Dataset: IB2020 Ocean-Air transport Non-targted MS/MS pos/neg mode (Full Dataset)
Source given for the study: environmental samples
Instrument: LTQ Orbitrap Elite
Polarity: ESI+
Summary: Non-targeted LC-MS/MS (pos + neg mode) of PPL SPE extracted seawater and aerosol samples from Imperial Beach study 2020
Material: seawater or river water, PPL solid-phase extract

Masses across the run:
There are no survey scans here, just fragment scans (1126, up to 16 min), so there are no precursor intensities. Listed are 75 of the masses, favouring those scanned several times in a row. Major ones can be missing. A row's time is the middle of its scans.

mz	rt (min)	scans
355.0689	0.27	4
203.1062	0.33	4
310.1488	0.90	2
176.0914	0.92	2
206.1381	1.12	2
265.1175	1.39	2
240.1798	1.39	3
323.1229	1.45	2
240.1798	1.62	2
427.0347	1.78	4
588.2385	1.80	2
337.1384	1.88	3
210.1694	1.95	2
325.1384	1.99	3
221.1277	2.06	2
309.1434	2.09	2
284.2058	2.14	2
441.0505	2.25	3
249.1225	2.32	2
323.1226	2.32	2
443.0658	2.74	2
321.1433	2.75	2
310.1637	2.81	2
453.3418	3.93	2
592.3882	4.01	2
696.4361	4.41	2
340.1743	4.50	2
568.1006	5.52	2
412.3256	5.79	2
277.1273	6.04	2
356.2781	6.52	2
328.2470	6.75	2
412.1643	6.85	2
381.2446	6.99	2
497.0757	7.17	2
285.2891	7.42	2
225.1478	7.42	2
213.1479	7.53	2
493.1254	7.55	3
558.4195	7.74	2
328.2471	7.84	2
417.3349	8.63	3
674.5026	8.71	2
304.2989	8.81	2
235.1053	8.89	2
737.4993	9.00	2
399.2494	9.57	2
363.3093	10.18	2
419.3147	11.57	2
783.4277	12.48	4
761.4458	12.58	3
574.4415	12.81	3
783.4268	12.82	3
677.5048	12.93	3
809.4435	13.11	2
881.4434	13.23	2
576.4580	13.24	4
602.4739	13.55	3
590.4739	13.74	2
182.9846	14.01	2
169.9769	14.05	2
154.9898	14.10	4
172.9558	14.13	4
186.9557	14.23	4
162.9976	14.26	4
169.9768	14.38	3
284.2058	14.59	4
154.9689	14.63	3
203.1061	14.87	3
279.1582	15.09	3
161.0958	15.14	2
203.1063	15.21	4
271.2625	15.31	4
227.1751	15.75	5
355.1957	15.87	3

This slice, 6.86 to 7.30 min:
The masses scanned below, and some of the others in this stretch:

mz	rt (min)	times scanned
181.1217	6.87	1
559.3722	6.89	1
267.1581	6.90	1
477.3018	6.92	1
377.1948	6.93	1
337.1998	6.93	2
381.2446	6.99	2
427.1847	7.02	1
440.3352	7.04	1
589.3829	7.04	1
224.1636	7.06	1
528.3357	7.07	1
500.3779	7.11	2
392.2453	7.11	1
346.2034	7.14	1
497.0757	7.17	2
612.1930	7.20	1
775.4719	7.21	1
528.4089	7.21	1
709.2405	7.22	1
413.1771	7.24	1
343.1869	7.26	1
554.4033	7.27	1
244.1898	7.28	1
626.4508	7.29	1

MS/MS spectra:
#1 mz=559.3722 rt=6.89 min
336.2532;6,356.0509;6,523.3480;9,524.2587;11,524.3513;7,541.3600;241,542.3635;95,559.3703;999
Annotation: Neutral losses: H2O to 541.3600. Ion formula probably C32H51N2O6+.
Ranked candidates for C32H50N2O6 [M+H]+: 0.12 CC1CC(C)CC(C)C(O)C(C#N)=CC=CCC(C2CCCC2C(=O)N2CCOCC2)OC(=O)CC(O)C(C)C1 | 0.04 CC1(C)CC(C(CC(=O)O)NC(=O)CON=C2C=C3CCC4C(CCC5(C)C4CCC5(C)O)C3(C)CC2)CCO1 | 0.84 none of these

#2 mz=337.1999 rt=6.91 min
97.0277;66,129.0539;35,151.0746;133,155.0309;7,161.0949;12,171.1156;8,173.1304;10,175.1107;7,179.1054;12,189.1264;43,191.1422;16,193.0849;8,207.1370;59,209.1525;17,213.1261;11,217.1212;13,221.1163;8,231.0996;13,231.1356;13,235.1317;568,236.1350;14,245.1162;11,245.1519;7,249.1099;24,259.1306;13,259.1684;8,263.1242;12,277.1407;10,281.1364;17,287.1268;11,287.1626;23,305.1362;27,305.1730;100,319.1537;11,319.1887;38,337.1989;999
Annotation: Ion formula C19H29O5+; adduct and structure open.

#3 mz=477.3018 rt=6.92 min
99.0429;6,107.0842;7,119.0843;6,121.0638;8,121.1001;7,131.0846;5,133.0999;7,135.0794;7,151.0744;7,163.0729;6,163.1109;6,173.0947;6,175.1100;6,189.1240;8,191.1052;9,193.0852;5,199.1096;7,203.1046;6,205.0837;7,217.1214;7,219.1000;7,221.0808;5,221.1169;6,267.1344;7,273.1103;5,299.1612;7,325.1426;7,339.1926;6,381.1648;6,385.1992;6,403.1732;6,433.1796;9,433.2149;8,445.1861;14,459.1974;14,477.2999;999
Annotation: Likely formula C22H46O9 ([M+Na]+, ion C22H46NaO9+). Likely class: Organooxygen compounds. This ion alone may not settle the call.

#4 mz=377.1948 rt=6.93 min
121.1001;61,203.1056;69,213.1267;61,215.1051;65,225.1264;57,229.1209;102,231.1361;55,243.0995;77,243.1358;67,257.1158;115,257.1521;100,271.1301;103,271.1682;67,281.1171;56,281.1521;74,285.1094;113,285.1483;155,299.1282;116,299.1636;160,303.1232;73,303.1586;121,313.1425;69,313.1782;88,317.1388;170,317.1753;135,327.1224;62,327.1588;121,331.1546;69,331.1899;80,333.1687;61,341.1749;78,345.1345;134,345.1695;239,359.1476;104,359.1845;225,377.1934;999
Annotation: Neutral losses: CH2O2 + H2O to 313.1782, C6H10O4 to 231.1361. Ion formula C21H29O6+; adduct and structure open. A better scan would help confirm this.

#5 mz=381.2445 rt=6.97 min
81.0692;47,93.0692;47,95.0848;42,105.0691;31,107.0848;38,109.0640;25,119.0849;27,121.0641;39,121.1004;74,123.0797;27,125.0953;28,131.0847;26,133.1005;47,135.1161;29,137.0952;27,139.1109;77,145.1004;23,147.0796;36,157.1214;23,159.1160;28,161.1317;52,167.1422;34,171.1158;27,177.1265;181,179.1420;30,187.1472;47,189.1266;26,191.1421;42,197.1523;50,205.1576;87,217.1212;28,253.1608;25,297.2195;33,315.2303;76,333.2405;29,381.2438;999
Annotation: Neutral losses: CH4S to 333.2405. Low-mass fragments fit 161.1317 C12H17+, 139.1109 C9H15O+, 121.1004 C9H13+, 93.0692 C7H9+, 81.0692 C6H9+. Ranked ion formulas (unconfirmed): C22H37O3S+ 0.58.

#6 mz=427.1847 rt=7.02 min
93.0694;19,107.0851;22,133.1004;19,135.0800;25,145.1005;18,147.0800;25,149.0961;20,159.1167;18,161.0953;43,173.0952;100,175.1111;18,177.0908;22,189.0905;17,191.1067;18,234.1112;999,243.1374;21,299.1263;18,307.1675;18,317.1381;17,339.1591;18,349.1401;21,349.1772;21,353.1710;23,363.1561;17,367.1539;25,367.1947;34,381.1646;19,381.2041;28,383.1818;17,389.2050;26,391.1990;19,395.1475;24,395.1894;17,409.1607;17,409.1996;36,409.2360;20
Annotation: Ion formula probably C23H27N2O6+.

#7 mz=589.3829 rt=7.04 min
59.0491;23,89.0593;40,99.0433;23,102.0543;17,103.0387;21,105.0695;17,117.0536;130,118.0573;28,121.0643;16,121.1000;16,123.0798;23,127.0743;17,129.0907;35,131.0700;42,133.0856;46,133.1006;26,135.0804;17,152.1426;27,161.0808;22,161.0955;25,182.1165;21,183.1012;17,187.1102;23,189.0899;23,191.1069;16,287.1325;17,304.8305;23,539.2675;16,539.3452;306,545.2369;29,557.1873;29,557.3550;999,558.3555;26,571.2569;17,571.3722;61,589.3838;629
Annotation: Neutral losses: CH4O to 557.3550. Ion formula probably C33H53N2O7+.

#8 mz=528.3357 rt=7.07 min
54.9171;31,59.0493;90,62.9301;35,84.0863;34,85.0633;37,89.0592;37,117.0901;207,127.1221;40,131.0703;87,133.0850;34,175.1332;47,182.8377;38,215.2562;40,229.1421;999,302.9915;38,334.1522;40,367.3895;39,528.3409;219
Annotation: Ion formula probably C24H50NO11+. A better scan would help confirm this.

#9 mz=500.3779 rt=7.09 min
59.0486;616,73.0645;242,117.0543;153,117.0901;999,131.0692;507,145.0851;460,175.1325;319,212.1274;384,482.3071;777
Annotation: Ion formula C24H54NO9+; adduct and structure open. Likely class: Organooxygen compounds.

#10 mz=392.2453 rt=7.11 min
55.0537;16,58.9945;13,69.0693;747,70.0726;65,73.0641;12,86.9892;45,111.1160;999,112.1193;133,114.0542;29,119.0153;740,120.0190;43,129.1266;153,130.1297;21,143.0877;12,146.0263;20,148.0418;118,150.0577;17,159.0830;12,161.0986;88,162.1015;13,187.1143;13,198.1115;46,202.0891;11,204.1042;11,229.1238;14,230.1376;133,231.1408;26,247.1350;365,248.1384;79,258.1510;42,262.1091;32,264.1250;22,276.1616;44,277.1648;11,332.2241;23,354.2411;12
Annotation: Ion formula probably C19H38NO5S+.

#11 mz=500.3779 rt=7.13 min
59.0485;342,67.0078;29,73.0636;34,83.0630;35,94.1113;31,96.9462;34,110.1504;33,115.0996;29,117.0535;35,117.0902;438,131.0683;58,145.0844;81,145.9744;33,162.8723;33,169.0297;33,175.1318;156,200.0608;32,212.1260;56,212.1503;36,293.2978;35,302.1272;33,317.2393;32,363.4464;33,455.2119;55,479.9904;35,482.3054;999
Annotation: Ion formula probably C24H54NO9+.

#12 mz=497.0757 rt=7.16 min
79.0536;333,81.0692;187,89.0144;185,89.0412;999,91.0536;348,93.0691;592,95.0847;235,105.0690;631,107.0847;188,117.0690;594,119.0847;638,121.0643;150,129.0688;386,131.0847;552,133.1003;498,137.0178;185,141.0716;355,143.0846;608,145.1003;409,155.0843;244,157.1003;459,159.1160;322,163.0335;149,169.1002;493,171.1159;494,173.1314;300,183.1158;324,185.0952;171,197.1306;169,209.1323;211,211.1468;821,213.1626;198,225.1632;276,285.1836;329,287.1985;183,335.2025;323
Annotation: Low-mass fragments fit 143.0846 C11H11+, 119.0847 C9H11+, 117.0690 C9H9+, 105.0690 C8H9+, 93.0691 C7H9+.

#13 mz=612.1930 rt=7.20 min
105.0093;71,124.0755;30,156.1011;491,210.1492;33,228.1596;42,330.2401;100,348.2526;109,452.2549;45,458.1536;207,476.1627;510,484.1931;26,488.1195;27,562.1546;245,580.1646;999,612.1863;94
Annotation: Neutral losses: CH4O to 580.1646. Low-mass fragments fit 156.1011 C8H14NO2+.

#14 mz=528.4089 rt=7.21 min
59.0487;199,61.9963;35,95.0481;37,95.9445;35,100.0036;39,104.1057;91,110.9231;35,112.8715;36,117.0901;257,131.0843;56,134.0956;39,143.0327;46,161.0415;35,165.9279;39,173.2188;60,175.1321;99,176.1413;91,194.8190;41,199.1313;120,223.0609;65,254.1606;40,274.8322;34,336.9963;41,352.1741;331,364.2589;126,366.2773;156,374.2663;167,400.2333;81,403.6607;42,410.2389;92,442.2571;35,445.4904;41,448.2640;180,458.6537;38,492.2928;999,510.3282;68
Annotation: Ion formula C26H58NO9+; adduct and structure open. A better scan would help confirm this.

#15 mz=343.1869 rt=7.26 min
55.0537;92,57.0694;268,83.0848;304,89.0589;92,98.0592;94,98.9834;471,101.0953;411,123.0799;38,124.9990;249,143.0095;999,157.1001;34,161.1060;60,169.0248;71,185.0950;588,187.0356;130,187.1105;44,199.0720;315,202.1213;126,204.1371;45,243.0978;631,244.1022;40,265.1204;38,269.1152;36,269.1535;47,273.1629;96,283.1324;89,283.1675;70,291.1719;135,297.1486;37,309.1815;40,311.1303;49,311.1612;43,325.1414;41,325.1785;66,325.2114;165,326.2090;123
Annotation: [M+H]+ of C14H31O7P; a weak lead is bis(2-butoxyethyl) 2-hydroxyethyl phosphate, CCCCOCCOP(=O)(OCCO)OCCOCCCC or something close to it. Likely class: Organic phosphoric acids and derivatives.
Ranked candidates for C14H31O7P [M+H]+: 0.39 bis(2-butoxyethyl) 2-hydroxyethyl phosphate, CCCCOCCOP(=O)(OCCO)OCCOCCCC | 0.04 CCCCOCCOCCOP(=O)(O)OCCOCCCC (in silico) | 0.57 none of these

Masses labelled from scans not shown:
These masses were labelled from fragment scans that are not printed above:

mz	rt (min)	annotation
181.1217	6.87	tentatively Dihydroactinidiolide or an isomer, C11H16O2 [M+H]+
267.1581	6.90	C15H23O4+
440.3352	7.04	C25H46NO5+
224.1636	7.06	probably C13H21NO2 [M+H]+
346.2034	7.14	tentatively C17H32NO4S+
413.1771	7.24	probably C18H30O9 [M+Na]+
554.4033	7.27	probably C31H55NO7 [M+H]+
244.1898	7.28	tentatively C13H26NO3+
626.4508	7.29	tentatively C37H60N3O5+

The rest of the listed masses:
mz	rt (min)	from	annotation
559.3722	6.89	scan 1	tentatively C32H51N2O6+
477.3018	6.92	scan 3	probably C22H46O9 [M+Na]+
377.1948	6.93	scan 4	probably C21H29O6+
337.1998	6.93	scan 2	C19H29O5+
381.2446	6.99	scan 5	unlabelled
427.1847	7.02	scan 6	tentatively C23H27N2O6+
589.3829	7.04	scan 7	tentatively C33H53N2O7+
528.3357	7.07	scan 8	tentatively C24H50NO11+
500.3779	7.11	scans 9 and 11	C24H54NO9+
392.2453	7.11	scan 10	tentatively C19H38NO5S+
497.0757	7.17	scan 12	unlabelled
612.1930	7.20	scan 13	unlabelled
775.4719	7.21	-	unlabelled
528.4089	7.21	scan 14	probably C26H58NO9+
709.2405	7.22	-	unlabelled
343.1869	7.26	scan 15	tentatively bis(2-butoxyethyl) 2-hydroxyethyl phosphate or an isomer, C14H31O7P [M+H]+, usually a lab contaminant